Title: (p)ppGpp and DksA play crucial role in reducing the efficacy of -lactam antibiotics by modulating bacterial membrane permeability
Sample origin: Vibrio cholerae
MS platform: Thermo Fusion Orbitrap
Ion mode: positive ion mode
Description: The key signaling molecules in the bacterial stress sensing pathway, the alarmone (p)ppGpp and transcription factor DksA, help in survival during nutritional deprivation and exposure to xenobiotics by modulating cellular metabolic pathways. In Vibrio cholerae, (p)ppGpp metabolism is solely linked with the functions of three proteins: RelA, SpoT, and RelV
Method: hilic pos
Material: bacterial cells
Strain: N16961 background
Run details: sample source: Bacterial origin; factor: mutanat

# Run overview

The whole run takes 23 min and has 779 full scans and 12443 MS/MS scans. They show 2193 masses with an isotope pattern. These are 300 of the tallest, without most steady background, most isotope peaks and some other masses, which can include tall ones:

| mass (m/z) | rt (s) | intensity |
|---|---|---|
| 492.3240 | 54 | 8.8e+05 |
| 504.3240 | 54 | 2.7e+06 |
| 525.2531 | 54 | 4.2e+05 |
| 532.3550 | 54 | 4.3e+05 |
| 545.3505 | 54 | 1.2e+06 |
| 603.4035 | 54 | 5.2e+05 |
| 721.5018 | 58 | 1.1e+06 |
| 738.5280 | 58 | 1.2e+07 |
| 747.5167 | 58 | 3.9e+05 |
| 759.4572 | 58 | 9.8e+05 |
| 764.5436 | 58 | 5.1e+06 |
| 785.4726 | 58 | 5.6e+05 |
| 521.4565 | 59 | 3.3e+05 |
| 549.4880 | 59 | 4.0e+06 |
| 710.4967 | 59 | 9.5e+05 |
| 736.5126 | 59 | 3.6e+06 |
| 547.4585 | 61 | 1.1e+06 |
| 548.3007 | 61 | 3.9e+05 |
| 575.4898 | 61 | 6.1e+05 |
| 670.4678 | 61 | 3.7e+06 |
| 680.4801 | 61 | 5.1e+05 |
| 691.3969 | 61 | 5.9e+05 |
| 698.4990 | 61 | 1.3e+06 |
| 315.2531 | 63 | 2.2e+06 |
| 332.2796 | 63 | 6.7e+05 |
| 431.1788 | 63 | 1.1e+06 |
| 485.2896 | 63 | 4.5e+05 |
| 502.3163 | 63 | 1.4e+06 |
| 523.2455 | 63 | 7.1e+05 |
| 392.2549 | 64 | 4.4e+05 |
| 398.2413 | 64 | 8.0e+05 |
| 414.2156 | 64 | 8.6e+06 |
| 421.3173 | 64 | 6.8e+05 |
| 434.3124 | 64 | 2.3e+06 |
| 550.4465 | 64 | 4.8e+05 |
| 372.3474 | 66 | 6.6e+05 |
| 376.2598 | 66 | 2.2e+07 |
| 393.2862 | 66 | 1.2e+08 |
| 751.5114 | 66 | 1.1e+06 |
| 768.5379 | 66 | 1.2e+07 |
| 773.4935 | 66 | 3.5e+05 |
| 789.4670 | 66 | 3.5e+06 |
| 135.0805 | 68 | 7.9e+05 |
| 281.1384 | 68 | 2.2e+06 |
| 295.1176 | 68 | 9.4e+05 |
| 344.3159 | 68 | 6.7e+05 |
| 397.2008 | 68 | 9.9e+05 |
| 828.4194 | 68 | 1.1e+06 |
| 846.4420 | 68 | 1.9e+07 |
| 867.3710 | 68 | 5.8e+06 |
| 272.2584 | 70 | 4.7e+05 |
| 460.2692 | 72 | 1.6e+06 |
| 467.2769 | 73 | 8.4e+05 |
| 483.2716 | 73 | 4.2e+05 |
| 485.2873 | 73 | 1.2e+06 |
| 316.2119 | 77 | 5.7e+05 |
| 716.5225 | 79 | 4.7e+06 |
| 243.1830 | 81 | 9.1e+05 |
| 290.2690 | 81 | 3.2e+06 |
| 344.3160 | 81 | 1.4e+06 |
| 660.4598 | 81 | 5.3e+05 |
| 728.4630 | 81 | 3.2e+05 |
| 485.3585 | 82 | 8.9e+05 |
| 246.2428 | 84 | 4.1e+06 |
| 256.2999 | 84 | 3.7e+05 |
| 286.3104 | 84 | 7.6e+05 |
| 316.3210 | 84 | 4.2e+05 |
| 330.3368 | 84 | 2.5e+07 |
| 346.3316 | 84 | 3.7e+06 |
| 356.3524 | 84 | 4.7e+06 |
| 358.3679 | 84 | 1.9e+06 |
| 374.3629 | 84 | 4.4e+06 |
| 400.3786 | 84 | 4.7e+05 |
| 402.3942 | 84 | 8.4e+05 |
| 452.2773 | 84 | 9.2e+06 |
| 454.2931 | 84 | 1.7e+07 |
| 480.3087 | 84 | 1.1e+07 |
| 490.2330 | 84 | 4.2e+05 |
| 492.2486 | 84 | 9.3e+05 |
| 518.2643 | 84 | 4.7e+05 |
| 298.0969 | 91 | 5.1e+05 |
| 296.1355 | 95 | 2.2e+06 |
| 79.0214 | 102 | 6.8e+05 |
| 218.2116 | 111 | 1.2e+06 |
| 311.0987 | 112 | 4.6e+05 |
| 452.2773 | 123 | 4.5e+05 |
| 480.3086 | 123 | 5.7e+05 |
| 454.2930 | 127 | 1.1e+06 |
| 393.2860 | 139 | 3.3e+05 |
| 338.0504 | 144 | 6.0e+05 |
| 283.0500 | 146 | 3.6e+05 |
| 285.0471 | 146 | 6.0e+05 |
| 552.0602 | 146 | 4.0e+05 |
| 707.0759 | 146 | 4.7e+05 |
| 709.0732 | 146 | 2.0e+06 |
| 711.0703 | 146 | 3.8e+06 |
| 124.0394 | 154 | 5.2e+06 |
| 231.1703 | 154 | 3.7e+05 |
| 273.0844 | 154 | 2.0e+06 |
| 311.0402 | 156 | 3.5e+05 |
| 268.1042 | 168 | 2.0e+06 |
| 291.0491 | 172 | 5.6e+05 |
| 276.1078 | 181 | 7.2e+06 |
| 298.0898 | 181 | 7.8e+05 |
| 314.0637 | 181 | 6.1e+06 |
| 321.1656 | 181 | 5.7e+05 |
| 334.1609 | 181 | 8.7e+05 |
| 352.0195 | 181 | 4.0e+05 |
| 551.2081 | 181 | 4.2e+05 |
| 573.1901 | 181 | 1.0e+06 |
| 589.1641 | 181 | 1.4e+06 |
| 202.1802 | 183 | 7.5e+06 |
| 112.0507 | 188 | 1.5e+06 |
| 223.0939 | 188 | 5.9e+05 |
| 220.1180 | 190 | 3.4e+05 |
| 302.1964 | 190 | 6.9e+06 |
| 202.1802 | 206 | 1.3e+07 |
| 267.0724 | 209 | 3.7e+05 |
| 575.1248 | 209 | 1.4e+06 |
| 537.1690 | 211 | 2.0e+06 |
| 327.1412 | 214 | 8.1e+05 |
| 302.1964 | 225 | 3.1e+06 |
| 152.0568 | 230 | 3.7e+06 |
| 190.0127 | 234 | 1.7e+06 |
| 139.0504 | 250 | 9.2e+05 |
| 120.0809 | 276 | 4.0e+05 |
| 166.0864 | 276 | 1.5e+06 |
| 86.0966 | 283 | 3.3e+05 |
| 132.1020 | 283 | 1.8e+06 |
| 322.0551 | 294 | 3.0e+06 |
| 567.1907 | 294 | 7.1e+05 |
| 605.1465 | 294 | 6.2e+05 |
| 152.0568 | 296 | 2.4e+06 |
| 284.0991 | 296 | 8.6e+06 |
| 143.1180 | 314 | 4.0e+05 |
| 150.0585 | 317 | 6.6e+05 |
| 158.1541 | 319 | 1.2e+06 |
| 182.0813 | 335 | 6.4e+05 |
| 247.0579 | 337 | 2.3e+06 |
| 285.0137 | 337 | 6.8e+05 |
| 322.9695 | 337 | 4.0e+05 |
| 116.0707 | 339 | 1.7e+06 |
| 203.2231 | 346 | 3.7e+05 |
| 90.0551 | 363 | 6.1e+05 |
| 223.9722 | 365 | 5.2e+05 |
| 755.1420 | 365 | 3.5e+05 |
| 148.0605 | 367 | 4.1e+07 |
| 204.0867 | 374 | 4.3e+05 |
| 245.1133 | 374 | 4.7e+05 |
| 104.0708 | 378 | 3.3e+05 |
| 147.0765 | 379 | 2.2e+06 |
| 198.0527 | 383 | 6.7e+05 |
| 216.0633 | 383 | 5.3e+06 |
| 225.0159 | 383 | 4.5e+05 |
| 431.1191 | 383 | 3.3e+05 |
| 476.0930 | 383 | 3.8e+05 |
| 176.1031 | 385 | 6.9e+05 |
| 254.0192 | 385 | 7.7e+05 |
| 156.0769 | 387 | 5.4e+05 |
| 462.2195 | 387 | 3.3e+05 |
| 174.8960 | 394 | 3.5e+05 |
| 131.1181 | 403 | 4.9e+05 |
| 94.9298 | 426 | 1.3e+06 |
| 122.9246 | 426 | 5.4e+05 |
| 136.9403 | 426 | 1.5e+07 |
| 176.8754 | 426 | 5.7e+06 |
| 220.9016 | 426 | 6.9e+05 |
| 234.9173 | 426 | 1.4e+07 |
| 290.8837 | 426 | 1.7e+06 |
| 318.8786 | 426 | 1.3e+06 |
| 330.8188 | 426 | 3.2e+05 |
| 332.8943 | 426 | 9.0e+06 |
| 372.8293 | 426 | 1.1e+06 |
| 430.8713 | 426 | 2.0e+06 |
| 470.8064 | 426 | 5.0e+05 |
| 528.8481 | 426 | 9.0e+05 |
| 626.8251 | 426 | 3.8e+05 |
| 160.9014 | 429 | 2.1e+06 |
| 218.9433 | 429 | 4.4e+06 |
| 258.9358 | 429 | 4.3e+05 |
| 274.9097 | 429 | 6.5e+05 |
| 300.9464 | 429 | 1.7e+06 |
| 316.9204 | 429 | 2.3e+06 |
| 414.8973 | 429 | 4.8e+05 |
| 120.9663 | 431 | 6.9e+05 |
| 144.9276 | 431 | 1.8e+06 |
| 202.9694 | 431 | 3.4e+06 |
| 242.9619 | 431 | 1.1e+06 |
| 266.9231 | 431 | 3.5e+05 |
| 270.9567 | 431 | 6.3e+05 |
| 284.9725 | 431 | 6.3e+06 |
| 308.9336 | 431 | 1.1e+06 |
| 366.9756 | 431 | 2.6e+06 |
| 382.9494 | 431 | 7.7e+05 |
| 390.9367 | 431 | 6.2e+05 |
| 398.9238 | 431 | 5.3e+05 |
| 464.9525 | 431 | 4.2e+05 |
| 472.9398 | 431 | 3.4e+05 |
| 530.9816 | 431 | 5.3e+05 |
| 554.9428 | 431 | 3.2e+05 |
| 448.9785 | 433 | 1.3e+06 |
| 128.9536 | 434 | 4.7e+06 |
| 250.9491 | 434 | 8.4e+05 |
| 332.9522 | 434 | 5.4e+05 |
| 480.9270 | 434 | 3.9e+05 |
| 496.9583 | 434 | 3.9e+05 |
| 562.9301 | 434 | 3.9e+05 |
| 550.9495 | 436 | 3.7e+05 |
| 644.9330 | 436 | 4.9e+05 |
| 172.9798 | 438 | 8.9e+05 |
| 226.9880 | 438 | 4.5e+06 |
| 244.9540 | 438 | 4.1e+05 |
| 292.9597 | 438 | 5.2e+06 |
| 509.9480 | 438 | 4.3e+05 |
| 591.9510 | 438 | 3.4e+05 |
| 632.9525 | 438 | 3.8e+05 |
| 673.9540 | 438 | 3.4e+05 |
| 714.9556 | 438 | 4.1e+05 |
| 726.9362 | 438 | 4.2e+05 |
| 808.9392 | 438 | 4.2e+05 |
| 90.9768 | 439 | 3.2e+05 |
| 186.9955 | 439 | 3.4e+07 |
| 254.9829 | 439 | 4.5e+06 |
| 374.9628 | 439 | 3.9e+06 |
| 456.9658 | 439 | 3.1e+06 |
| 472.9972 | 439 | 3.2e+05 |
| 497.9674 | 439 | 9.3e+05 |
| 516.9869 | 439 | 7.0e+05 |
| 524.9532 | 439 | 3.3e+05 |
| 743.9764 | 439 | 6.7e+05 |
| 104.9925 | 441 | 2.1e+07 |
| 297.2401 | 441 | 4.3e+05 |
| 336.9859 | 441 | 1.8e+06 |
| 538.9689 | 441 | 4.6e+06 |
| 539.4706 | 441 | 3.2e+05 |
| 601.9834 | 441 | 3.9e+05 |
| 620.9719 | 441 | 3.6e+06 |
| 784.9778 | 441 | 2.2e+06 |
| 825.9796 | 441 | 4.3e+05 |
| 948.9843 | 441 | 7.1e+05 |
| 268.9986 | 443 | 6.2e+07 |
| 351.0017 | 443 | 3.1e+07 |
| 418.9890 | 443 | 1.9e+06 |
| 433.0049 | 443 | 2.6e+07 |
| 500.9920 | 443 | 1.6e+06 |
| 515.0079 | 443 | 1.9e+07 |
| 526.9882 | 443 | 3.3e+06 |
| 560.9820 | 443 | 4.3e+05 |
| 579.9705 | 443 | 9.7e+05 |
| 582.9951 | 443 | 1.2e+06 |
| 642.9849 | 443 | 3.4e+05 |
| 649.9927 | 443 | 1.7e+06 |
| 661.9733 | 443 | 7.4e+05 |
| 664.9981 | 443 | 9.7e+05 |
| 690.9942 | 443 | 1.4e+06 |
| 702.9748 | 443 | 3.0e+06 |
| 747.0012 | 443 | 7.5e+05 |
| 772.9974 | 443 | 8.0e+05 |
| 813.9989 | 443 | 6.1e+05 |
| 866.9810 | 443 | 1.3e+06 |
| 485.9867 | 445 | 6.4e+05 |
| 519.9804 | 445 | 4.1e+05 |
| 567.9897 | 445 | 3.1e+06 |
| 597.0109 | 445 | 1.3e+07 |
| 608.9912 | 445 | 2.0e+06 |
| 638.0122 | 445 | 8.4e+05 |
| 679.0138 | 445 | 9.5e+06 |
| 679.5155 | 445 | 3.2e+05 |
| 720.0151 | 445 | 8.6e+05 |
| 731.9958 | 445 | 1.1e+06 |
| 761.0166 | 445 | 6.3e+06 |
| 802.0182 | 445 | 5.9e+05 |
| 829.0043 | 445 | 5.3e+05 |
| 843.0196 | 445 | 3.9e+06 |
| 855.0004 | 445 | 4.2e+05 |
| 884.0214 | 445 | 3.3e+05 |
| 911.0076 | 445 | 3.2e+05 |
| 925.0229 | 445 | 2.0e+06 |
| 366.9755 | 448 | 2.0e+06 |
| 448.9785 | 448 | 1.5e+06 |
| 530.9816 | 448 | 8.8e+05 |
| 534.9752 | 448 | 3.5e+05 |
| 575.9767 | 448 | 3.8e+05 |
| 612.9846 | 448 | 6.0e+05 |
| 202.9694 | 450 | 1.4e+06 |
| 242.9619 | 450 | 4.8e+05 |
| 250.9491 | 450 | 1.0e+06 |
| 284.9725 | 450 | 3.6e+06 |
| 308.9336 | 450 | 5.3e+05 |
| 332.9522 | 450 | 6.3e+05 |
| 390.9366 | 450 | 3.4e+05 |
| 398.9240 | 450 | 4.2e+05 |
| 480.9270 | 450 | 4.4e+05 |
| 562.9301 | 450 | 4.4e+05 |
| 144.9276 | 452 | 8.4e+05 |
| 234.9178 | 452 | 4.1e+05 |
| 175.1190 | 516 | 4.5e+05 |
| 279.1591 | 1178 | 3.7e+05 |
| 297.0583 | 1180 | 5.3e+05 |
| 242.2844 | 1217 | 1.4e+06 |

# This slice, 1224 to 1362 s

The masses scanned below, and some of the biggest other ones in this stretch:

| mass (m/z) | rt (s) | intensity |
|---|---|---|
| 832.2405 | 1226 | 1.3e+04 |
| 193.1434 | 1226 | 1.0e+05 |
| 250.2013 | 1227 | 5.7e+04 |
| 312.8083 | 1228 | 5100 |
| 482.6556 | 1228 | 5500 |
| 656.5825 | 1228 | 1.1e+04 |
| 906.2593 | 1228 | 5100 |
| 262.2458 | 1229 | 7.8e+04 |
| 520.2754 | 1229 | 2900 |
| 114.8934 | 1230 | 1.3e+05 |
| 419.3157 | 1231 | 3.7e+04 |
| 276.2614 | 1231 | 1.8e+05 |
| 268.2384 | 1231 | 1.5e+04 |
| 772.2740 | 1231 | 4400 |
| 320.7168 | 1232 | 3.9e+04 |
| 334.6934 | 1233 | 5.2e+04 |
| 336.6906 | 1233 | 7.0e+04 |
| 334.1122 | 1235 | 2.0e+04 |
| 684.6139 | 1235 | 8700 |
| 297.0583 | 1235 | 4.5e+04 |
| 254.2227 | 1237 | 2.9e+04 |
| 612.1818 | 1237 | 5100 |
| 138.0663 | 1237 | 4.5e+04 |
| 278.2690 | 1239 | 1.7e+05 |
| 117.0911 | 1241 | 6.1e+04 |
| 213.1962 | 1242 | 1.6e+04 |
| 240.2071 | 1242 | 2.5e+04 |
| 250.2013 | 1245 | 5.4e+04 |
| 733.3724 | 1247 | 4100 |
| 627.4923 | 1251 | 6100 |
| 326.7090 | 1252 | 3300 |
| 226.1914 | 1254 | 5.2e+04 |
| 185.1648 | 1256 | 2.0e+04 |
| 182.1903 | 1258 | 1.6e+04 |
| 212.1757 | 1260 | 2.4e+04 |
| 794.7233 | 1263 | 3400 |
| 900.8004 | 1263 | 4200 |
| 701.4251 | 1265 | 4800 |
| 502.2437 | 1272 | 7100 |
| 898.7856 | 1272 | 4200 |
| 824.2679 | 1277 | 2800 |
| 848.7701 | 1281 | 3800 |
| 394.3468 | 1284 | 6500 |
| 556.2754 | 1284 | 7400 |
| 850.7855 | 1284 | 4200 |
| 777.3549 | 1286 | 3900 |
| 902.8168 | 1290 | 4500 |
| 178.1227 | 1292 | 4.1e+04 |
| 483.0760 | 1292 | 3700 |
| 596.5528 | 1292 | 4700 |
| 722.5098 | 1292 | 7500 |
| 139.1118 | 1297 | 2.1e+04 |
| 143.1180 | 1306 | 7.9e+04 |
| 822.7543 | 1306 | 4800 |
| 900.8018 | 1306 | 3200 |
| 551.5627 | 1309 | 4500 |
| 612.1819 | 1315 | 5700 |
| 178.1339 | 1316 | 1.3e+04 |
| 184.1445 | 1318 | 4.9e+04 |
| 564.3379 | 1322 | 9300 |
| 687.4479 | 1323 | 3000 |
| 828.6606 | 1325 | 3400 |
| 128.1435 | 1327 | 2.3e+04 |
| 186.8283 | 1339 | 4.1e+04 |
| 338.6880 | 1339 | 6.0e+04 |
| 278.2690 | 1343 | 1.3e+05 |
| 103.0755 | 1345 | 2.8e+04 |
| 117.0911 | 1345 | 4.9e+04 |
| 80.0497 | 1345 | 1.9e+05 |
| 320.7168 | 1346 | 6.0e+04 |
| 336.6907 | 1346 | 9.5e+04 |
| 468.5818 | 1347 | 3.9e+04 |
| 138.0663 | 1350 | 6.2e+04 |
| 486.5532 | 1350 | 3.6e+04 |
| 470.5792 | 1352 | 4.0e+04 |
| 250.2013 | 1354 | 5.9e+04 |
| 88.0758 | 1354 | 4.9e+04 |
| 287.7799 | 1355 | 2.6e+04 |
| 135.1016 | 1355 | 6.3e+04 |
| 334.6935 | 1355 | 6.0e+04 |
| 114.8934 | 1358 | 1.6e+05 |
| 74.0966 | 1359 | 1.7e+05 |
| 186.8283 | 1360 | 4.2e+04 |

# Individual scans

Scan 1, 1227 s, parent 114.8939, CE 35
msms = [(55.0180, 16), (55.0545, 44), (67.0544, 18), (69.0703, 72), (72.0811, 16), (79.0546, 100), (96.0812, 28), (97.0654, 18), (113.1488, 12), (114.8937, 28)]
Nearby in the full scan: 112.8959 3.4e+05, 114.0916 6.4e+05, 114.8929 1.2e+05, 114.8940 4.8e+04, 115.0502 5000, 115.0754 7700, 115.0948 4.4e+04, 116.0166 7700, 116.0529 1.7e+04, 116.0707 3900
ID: No annotation.

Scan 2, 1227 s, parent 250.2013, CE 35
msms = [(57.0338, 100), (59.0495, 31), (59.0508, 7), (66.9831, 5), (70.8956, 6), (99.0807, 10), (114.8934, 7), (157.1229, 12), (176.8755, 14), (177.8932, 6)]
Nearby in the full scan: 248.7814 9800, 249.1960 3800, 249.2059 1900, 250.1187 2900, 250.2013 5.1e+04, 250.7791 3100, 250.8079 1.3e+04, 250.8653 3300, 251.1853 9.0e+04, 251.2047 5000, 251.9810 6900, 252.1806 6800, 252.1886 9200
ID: Tentative composition C12H28NO4+. (p = 0.67).
Ranked candidates for C12H24O4 [M+NH4]+:
- C=CCOCC(C)OCC(C)OCC(C)O 0.31
- 2-[2-(2-prop-2-enoxypropoxy)propoxy]propan-1-ol, C=CCOC(C)COC(C)COC(C)CO 0.05
- other 0.64
Peak formulas, by exact mass:
- 157.1229 = C9H17O2+
- 99.0807 = C6H11O+
- 59.0495 = C3H7O+ (loss of C9H21NO3)
- 57.0338 = C3H5O+

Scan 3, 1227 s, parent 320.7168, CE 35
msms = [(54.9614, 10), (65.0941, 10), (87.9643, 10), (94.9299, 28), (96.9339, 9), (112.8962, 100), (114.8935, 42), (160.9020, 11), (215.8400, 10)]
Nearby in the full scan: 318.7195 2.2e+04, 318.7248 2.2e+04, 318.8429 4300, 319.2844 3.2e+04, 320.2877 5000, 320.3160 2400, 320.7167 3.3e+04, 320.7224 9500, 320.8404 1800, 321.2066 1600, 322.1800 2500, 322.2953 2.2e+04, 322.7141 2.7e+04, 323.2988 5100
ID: Likely inorganic or metal-containing ion. This scan alone may not settle the call. (p = 0.78)

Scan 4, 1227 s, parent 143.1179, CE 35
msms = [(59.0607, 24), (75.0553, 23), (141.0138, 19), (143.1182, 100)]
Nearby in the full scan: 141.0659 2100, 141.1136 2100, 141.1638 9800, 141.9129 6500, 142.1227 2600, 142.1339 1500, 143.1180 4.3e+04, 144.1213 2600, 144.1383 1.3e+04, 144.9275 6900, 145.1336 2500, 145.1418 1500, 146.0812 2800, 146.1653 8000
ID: Likely formula C7H14N2O ([M+H]+, ion C7H15N2O+). (p = 0.78).
Ranked candidates for C7H14N2O [M+H]+:
- N-methyl-N-[(E)-3-methylbutylideneamino]formamide, CC(C)CC=NN(C)C=O 0.14
- N'-(3-methylbut-2-enoxy)ethanimidamide, CC(C)=CCON=C(C)N 0.04
- other 0.82
Peak formulas, by exact mass:
- 143.1182 = C7H15N2O+ (precursor)
- 75.0553 = C2H7N2O+ (loss of C5H8)
- 59.0607 = C2H7N2+ (loss of C5H8O)

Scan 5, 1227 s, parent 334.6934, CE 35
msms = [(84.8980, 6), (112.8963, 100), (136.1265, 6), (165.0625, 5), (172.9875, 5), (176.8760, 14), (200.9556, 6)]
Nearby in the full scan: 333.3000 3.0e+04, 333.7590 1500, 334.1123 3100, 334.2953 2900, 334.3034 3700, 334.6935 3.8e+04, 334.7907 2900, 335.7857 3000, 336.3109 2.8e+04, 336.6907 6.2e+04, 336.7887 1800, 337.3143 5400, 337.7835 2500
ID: Likely inorganic or metal-containing ion. (p = 0.65)

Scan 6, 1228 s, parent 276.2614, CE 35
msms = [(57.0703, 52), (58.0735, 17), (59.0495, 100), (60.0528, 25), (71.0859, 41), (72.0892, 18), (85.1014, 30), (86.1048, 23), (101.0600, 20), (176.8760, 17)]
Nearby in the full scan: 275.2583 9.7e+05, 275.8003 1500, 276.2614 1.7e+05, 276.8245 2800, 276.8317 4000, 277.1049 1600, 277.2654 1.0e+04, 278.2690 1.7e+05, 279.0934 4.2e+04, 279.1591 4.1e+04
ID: Likely formula C16H34O3 ([M+H]+, ion C16H35O3+). What was isolated is the M+1 isotope of that ion. (p = 0.92)

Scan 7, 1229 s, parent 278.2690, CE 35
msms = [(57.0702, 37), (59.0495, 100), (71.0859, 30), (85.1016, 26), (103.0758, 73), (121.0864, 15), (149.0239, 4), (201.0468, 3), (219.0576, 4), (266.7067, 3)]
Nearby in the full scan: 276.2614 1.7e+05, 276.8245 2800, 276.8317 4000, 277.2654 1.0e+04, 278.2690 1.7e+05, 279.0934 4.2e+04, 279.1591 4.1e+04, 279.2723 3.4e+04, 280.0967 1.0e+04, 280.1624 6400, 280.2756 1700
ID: Tentatively 1-[2-(2-methoxyethoxy)ethoxy]decane, CCCCCCCCCCOCCOCCOC or a related isomer (C15H32O3, [M+NH4]+). (p = 0.52). Class: Organooxygen compounds.
Peak formulas, by exact mass:
- 121.0864 = C5H13O3+ (loss of C10H23N)
- 103.0758 = C5H11O2+
- 85.1016 = C6H13+
- 71.0859 = C5H11+
- 59.0495 = C3H7O+
- 57.0702 = C4H9+

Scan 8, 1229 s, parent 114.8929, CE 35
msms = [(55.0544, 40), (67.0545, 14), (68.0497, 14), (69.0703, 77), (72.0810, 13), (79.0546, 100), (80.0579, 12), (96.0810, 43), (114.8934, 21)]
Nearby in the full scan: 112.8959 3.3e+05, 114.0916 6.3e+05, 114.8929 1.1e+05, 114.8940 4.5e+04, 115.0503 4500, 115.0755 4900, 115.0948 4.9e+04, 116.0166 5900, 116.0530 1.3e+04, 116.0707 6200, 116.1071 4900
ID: Not annotated. The spectrum may be mixed.

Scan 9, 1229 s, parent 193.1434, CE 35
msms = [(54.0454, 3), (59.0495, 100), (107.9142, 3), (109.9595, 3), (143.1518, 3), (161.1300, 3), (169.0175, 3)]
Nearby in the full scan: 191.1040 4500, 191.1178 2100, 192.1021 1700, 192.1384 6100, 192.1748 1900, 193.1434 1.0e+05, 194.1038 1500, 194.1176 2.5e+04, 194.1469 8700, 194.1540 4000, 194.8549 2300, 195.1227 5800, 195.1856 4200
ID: Tentative composition C9H21O4+. (p = 0.89).
Peak formulas, by exact mass:
- 59.0495 = C3H7O+ (loss of C6H14O3)

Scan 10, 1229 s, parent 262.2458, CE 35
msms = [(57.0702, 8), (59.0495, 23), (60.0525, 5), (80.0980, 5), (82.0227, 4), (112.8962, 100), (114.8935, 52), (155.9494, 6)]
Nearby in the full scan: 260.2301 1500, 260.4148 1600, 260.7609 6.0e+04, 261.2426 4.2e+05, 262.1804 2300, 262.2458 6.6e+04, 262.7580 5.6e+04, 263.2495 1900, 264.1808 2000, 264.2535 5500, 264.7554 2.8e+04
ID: Composition C15H33O3+; not identified further. What was isolated is the M+1 isotope of that ion.

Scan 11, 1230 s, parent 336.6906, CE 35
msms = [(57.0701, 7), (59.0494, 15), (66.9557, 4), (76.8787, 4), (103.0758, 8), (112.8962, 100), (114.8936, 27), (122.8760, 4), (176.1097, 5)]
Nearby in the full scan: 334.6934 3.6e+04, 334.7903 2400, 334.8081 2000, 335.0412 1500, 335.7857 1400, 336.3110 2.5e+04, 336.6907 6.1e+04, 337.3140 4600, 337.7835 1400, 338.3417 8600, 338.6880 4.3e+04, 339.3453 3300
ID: Likely inorganic or metal-containing ion. (p = 0.80)

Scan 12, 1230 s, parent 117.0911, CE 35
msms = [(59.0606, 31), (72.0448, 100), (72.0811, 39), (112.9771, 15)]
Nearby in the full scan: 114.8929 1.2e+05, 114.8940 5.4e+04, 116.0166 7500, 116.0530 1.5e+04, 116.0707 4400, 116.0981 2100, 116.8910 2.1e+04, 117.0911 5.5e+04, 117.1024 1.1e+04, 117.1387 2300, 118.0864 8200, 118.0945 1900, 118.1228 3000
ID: Likely formula C6H12O2 ([M+H]+, ion C6H13O2+). Much of the strong signal is not assigned to this ion.

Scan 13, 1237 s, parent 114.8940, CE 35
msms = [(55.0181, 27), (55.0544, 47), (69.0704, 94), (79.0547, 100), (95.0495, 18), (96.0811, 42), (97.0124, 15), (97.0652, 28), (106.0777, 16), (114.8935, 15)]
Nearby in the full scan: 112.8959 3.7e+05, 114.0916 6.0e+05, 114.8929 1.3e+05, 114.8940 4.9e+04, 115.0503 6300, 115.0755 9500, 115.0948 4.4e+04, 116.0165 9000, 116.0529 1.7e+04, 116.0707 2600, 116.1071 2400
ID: No annotation.

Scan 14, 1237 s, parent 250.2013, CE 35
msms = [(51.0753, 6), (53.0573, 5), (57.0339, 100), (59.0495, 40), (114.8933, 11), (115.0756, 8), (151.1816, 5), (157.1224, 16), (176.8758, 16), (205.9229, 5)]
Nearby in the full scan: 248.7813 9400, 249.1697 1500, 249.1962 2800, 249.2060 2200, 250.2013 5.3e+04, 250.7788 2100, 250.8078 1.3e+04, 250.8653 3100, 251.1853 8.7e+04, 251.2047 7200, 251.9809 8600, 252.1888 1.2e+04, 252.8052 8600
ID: Tentative composition C12H28NO4+. (p = 0.67).
Ranked candidates for C12H24O4 [M+NH4]+:
- C=CCOCC(C)OCC(C)OCC(C)O 0.31
- 2-[2-(2-prop-2-enoxypropoxy)propoxy]propan-1-ol, C=CCOC(C)COC(C)COC(C)CO 0.05
- other 0.64
Peak formulas, by exact mass:
- 157.1224 = C9H17O2+
- 115.0756 = C6H11O2+
- 59.0495 = C3H7O+ (loss of C9H21NO3)
- 57.0339 = C3H5O+

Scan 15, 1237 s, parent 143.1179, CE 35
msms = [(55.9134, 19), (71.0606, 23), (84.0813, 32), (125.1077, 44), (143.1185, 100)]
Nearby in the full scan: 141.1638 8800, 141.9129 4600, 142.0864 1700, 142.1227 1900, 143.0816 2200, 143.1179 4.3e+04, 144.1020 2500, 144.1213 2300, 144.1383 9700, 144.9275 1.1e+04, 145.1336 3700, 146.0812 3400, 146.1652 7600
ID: Likely formula C7H14N2O ([M+H]+, ion C7H15N2O+). (p = 0.76).
Ranked candidates for C7H14N2O [M+H]+:
- 2-(2-methyl-4,5-dihydro-1H-imidazol-5-yl)propan-1-ol, CC1=NCC(C(C)CO)N1 0.15
- 3-(3-hydroxybutan-2-ylamino)propanenitrile, CC(O)C(C)NCCC#N 0.04
- other 0.81
Peak formulas, by exact mass:
- 143.1185 = C7H15N2O+ (precursor)
- 125.1077 = C7H13N2+ (loss of H2O)
- 84.0813 = C5H10N+ (loss of C2H5NO)
- 71.0606 = C3H7N2+ (loss of C4H8O)

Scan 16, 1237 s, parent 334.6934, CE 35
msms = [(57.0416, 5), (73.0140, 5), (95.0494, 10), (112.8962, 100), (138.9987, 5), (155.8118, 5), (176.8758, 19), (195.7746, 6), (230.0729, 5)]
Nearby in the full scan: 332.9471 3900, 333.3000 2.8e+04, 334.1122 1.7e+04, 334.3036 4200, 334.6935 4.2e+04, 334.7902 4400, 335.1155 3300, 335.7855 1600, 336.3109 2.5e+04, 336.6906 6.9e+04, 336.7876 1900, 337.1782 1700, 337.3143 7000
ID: Likely inorganic or metal-containing ion. This scan alone may not settle the call. (p = 0.78)

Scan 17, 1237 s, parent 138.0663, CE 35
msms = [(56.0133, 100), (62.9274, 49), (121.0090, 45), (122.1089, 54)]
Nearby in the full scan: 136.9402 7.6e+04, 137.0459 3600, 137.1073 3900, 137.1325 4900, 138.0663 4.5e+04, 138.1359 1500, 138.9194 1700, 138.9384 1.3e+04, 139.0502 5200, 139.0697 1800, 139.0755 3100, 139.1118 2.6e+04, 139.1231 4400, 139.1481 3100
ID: Likely formula C6H7N3O ([M+H]+, ion C6H8N3O+). Much of the strong signal is not assigned to this ion.

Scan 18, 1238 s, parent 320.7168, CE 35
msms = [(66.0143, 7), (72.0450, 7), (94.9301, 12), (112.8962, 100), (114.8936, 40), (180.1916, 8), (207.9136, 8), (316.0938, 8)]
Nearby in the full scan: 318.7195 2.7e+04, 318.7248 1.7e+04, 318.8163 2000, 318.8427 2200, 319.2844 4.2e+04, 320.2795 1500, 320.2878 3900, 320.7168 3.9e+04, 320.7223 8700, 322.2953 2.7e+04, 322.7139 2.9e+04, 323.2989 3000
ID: Likely inorganic or metal-containing ion. This scan alone may not settle the call. (p = 0.78)

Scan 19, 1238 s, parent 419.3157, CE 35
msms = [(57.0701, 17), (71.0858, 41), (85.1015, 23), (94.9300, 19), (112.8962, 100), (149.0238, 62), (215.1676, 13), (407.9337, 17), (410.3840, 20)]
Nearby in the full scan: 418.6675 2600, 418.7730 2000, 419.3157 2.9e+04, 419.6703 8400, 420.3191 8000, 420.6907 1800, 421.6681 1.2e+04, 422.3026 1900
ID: Tentative composition C26H43O4+. This scan alone may not settle the call. Much of the strong signal is not assigned to this ion.

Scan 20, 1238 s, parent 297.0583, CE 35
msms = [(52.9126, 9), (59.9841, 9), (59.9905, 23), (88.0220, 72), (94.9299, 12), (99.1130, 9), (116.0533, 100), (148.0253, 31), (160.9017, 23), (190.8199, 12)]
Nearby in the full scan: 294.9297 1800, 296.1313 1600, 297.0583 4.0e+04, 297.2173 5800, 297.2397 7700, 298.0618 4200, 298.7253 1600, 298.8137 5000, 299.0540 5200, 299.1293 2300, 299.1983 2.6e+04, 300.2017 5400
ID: Tentative composition C9H17N2O5S2+. (p = 0.87).
Peak formulas, by exact mass:
- 116.0533 = C5H10NS+ (loss of C4H7NO5S)
- 88.0220 = C3H6NS+
- 59.9905 = CH2NS+

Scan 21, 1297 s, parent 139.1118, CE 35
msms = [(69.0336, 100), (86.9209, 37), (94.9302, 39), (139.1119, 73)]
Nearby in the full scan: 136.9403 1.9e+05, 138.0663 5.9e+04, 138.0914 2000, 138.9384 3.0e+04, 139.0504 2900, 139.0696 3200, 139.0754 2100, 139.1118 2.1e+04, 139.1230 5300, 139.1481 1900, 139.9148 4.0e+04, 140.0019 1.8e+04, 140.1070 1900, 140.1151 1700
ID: Likely formula C9H14O ([M+H]+, ion C9H15O+). (p = 0.76) The spectrum may be mixed.
Ranked candidates for C9H14O [M+H]+:
- Isophorone, CC1=CC(=O)CC(C)(C)C1 0.34
- other 0.66
Peak formulas, by exact mass:
- 139.1119 = C9H15O+ (precursor)
- 69.0336 = C4H5O+ (loss of C5H10)

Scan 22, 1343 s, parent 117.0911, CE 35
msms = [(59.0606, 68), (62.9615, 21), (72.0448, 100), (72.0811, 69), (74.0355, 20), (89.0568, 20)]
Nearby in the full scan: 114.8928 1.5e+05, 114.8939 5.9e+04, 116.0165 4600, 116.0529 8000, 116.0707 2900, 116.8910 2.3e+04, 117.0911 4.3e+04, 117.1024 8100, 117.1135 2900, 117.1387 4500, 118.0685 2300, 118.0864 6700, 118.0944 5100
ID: Tentative composition C6H13O2+. Possibly formed in the source. Much of the strong signal is not assigned to this ion.

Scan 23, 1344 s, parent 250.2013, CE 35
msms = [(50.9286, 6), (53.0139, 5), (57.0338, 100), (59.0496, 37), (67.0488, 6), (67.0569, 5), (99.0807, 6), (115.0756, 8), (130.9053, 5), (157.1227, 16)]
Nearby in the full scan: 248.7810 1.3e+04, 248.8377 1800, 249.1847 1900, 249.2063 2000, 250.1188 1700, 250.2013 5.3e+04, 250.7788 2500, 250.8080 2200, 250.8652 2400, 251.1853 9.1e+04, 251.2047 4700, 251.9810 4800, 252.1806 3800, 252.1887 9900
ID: Tentative composition C12H28NO4+. (p = 0.67).
Ranked candidates for C12H24O4 [M+NH4]+:
- C=CCOCC(C)OCC(C)OCC(C)O 0.31
- 2-[2-(2-prop-2-enoxypropoxy)propoxy]propan-1-ol, C=CCOC(C)COC(C)COC(C)CO 0.05
- other 0.64
Peak formulas, by exact mass:
- 157.1227 = C9H17O2+
- 115.0756 = C6H11O2+
- 99.0807 = C6H11O+
- 59.0496 = C3H7O+ (loss of C9H21NO3)
- 57.0338 = C3H5O+

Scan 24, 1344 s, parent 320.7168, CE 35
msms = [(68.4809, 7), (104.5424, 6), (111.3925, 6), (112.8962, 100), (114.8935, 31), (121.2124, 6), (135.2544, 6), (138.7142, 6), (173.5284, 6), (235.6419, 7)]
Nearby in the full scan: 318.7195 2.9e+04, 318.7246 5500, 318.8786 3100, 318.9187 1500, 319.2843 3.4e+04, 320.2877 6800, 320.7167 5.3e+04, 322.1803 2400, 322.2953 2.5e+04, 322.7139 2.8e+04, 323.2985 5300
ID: Likely inorganic or metal-containing ion. This scan alone may not settle the call. (p = 0.78)

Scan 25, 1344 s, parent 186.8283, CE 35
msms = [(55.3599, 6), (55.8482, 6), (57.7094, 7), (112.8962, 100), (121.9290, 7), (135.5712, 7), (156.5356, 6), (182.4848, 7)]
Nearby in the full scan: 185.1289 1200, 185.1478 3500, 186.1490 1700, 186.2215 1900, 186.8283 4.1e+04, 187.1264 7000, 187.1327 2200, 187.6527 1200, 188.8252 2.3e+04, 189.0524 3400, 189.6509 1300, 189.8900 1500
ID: Likely inorganic or metal-containing ion. This scan alone may not settle the call. (p = 0.78)

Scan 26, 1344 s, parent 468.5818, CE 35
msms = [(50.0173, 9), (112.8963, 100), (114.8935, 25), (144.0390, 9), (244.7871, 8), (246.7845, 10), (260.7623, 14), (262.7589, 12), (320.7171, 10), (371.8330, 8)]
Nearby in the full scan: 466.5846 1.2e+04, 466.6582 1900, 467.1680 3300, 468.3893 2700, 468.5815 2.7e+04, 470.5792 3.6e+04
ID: Likely inorganic or metal-containing ion. (p = 0.80)

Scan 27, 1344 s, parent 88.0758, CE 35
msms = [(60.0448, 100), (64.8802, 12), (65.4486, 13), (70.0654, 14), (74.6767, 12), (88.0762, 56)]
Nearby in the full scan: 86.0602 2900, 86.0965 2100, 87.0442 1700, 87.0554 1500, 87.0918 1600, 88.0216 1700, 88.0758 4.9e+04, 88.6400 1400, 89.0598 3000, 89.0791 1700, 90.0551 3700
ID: Likely formula C4H9NO ([M+H]+, ion C4H10NO+). (p = 0.78).
Ranked candidates for C4H9NO [M+H]+:
- N-ethylacetamide, CCNC(C)=O 0.27
- Butyramide, CCCC(N)=O 0.08
- other 0.65
Peak formulas, by exact mass:
- 88.0762 = C4H10NO+ (precursor)
- 70.0654 = C4H8N+ (loss of H2O)
- 60.0448 = C2H6NO+ (loss of C2H4)

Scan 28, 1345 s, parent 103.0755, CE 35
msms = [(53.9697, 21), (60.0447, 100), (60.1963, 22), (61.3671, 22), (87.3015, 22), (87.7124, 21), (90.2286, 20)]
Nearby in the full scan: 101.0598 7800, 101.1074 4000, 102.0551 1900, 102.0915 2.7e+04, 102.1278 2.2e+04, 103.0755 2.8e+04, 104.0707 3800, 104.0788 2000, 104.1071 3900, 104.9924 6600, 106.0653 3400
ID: Composition C5H11O2+; not identified further. This scan alone may not settle the call. Much of the strong signal is not assigned to this ion.

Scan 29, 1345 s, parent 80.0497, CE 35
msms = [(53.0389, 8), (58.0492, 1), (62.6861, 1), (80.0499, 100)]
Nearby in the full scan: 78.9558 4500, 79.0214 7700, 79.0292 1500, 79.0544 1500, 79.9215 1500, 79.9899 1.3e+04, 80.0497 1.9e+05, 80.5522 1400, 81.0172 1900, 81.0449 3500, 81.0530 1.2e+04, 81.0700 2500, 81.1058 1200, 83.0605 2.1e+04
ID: Composition C5H6N+; not identified further. This scan alone may not settle the call. (p = 0.98).
Peak formulas, by exact mass:
- 80.0499 = C5H6N+ (precursor)
- 53.0389 = C4H5+ (loss of HCN)

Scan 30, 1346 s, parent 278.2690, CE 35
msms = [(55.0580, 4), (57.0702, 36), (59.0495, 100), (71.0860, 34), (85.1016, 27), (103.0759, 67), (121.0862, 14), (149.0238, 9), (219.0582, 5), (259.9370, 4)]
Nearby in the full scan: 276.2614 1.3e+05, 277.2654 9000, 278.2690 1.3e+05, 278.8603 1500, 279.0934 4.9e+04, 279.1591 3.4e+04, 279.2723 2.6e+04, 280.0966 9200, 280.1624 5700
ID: Tentatively 1-[2-(2-methoxyethoxy)ethoxy]decane, CCCCCCCCCCOCCOCCOC or a related isomer (C15H32O3, [M+NH4]+). (p = 0.52). Class: Organooxygen compounds.
Peak formulas, by exact mass:
- 121.0862 = C5H13O3+ (loss of C10H23N)
- 103.0759 = C5H11O2+
- 85.1016 = C6H13+
- 71.0860 = C5H11+
- 59.0495 = C3H7O+
- 57.0702 = C4H9+

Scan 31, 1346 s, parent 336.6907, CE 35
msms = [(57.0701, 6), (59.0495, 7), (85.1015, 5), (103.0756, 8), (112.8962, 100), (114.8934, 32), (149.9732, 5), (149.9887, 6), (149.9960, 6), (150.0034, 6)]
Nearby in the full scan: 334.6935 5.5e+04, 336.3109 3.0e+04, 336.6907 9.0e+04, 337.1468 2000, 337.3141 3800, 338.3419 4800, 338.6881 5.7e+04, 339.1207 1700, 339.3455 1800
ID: Likely inorganic or metal-containing ion. (p = 0.80)

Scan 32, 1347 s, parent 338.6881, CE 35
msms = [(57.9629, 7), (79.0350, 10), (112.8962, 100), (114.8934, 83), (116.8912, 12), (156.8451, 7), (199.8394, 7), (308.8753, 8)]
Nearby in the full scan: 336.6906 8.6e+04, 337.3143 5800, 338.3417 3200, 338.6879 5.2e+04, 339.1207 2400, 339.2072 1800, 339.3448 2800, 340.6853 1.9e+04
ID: Likely inorganic or metal-containing ion. This scan alone may not settle the call. (p = 0.78)

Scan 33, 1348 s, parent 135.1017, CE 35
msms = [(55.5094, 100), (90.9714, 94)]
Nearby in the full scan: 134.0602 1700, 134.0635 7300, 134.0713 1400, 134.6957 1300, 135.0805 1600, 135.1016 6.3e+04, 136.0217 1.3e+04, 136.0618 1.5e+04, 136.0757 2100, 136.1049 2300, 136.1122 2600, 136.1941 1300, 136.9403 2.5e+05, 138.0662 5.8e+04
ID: Composition C6H15O3+; not identified further. This scan alone may not settle the call. Much of the strong signal is not assigned to this ion.

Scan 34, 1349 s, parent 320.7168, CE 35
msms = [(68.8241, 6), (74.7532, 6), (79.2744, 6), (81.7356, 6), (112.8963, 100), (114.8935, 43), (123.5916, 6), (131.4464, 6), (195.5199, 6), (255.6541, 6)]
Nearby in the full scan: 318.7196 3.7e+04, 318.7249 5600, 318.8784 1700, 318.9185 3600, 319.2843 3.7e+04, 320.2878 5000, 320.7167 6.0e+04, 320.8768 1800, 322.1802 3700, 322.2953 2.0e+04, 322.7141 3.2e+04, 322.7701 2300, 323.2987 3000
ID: Likely inorganic or metal-containing ion. This scan alone may not settle the call. (p = 0.78)

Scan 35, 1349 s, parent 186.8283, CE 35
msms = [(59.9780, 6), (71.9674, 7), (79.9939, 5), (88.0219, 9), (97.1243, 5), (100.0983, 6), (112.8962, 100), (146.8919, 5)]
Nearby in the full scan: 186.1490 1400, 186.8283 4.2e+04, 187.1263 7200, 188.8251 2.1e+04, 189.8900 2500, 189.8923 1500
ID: Likely inorganic or metal-containing ion. This scan alone may not settle the call. (p = 0.78)

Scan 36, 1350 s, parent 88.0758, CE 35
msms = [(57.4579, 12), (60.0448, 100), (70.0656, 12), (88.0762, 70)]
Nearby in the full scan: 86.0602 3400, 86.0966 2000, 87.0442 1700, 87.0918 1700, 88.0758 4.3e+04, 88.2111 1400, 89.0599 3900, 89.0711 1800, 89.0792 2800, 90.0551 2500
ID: Likely formula C4H9NO ([M+H]+, ion C4H10NO+). (p = 0.78).
Ranked candidates for C4H9NO [M+H]+:
- N-ethylacetamide, CCNC(C)=O 0.27
- Butyramide, CCCC(N)=O 0.08
- other 0.65
Peak formulas, by exact mass:
- 88.0762 = C4H10NO+ (precursor)
- 70.0656 = C4H8N+ (loss of H2O)
- 60.0448 = C2H6NO+ (loss of C2H4)

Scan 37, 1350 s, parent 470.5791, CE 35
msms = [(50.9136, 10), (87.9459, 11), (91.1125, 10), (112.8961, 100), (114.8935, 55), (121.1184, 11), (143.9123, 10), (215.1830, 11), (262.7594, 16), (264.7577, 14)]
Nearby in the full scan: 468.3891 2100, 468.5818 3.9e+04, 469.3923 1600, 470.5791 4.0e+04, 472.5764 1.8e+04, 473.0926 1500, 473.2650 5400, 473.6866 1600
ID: Likely inorganic or metal-containing ion. (p = 0.80)

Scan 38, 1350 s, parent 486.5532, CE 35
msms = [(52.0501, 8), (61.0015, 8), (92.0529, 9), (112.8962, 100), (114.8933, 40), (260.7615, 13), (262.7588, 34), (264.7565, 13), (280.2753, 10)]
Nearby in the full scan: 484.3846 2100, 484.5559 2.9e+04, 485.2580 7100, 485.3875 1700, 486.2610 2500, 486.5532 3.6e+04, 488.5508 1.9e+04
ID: Likely inorganic or metal-containing ion. (p = 0.80)

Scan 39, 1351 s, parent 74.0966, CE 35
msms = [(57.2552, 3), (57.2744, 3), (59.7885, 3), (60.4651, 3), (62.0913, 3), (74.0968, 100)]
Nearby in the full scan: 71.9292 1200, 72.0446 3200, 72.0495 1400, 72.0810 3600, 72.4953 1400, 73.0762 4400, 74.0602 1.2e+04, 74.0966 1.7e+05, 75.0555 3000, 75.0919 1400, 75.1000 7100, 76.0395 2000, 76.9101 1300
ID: Tentative composition C4H12N+. This scan alone may not settle the call.

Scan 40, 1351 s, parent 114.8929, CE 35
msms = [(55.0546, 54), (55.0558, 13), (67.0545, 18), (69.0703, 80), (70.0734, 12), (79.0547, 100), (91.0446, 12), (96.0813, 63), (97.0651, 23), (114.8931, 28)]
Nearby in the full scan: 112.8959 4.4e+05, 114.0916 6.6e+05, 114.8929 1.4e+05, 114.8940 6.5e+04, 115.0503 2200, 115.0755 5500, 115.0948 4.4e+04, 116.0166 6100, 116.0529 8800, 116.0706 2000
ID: Unassigned.

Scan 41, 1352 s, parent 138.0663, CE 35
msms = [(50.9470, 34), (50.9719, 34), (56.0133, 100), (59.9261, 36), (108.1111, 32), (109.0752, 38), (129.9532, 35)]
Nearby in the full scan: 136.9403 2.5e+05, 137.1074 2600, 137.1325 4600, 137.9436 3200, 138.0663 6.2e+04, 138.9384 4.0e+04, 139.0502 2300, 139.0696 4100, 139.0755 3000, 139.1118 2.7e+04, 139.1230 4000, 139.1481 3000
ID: Tentative composition C6H8N3O+. Much of the strong signal is not assigned to this ion.

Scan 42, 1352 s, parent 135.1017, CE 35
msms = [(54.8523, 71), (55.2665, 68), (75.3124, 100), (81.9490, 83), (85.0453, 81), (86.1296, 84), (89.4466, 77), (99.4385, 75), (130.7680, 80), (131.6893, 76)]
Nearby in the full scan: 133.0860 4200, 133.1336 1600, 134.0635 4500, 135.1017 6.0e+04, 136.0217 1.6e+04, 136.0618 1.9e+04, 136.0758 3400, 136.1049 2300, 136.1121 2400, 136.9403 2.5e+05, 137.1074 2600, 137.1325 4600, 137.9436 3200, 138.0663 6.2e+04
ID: Composition C6H15O3+; not identified further. This scan alone may not settle the call. Much of the strong signal is not assigned to this ion.

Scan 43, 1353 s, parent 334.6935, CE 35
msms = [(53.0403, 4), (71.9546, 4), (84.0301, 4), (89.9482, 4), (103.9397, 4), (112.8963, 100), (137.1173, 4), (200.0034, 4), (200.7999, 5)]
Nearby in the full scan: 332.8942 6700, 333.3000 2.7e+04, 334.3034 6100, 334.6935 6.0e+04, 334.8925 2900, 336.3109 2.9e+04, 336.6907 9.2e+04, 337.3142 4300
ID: Likely inorganic or metal-containing ion. (p = 0.65)

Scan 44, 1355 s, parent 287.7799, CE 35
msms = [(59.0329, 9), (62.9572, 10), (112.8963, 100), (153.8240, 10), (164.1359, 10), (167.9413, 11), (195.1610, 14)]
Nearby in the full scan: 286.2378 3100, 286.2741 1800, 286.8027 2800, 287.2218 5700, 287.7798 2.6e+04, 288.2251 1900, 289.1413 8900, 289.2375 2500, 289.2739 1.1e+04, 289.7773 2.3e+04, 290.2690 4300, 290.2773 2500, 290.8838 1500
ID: Likely inorganic or metal-containing ion. (p = 0.65)

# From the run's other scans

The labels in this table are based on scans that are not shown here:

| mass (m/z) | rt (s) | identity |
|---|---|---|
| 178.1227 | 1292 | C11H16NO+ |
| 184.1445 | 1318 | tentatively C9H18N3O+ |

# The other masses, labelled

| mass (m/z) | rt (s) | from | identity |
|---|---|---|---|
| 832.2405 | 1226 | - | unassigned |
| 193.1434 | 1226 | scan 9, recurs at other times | tentatively C9H21O4+ (perhaps background, or a peak's tail) |
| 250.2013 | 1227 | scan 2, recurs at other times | tentatively C12H28NO4+ (perhaps background, or a peak's tail) |
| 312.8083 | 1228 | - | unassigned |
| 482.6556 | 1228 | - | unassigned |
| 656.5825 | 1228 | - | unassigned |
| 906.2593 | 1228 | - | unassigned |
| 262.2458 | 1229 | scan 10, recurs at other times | perhaps an isotope peak of C15H33O3+ (perhaps background, or a peak's tail) |
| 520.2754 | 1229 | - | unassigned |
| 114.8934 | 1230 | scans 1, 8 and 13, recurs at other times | unassigned (perhaps background, or a peak's tail) |
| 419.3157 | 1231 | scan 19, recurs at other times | tentatively C26H43O4+ (the spectrum may be mixed) (perhaps background, or a peak's tail) |
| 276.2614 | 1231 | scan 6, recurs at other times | perhaps an isotope peak of C16H35O3+ (perhaps background, or a peak's tail) |
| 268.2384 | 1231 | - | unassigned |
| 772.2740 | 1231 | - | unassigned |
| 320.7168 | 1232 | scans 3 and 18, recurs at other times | probably an inorganic or metal-containing ion (perhaps background, or a peak's tail) |
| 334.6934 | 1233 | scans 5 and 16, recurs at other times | probably an inorganic or metal-containing ion (perhaps background, or a peak's tail) |
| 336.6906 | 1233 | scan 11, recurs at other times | probably an inorganic or metal-containing ion (perhaps background, or a peak's tail) |
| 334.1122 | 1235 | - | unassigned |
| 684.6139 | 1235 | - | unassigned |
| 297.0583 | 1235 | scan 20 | tentatively C9H17N2O5S2+ |
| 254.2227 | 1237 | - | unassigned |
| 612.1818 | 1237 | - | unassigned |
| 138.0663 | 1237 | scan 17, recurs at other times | probably C6H7N3O [M+H]+ (the spectrum may be mixed) (perhaps background, or a peak's tail) |
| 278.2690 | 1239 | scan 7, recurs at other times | tentatively 1-[2-(2-methoxyethoxy)ethoxy]decane or an isomer, C15H32O3 [M+NH4]+, usually a lab contaminant (perhaps background, or a peak's tail) |
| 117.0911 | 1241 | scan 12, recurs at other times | probably C6H12O2 [M+H]+ (the spectrum may be mixed) (perhaps background, or a peak's tail) |
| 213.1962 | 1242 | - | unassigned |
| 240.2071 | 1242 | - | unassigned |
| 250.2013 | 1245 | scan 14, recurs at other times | tentatively C12H28NO4+ (perhaps background, or a peak's tail) |
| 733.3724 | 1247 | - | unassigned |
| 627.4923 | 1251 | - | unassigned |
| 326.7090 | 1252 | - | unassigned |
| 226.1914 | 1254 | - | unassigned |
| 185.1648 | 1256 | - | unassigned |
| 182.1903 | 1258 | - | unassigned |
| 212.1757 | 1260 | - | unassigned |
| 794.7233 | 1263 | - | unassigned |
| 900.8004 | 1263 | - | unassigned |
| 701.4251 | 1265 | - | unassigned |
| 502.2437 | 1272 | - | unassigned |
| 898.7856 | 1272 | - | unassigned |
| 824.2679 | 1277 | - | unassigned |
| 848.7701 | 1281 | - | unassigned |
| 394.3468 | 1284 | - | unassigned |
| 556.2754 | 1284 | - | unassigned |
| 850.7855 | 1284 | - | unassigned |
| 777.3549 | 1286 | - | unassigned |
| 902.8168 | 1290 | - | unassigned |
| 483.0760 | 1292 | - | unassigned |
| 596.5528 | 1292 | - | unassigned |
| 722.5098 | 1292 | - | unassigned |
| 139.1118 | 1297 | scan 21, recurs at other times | probably C9H14O [M+H]+ (the spectrum may be mixed) (perhaps background, or a peak's tail) |
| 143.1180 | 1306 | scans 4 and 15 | probably C7H14N2O [M+H]+ |
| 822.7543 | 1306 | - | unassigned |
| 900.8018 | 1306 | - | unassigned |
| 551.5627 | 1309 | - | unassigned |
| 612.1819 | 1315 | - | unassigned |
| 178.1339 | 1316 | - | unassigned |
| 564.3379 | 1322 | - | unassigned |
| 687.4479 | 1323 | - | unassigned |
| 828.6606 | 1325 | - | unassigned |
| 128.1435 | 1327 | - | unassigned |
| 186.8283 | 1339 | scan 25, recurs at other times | probably an inorganic or metal-containing ion (perhaps background, or a peak's tail) |
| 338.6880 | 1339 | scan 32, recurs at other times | probably an inorganic or metal-containing ion (perhaps background, or a peak's tail) |
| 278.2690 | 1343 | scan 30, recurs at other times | tentatively 1-[2-(2-methoxyethoxy)ethoxy]decane or an isomer, C15H32O3 [M+NH4]+, usually a lab contaminant (perhaps background, or a peak's tail) |
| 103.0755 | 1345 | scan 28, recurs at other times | probably C5H11O2+ (the spectrum may be mixed) (perhaps background, or a peak's tail) |
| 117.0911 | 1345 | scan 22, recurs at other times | tentatively C6H13O2+ (the spectrum may be mixed) (perhaps background, or a peak's tail) |
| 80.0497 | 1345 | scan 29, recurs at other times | probably C5H6N+ (perhaps background, or a peak's tail) |
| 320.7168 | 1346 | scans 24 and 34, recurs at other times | probably an inorganic or metal-containing ion (perhaps background, or a peak's tail) |
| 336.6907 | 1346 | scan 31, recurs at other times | probably an inorganic or metal-containing ion (perhaps background, or a peak's tail) |
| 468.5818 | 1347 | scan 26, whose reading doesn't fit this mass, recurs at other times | unassigned (perhaps background, or a peak's tail) |
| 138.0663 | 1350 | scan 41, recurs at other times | tentatively C6H8N3O+ (the spectrum may be mixed) (perhaps background, or a peak's tail) |
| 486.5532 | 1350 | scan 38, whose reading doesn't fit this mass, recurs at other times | unassigned (perhaps background, or a peak's tail) |
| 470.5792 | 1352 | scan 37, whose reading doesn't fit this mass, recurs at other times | unassigned (perhaps background, or a peak's tail) |
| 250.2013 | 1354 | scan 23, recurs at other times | tentatively C12H28NO4+ (perhaps background, or a peak's tail) |
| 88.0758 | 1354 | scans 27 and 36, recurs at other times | probably C4H9NO [M+H]+ (perhaps background, or a peak's tail) |
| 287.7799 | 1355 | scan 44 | probably an inorganic or metal-containing ion |
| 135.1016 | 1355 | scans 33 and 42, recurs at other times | probably C6H15O3+ (the spectrum may be mixed) (perhaps background, or a peak's tail) |
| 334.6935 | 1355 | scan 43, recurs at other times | probably an inorganic or metal-containing ion (perhaps background, or a peak's tail) |
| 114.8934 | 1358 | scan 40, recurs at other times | unassigned (perhaps background, or a peak's tail) |
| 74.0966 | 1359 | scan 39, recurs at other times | tentatively C4H12N+ (perhaps background, or a peak's tail) |
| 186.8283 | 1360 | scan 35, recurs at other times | probably an inorganic or metal-containing ion (perhaps background, or a peak's tail) |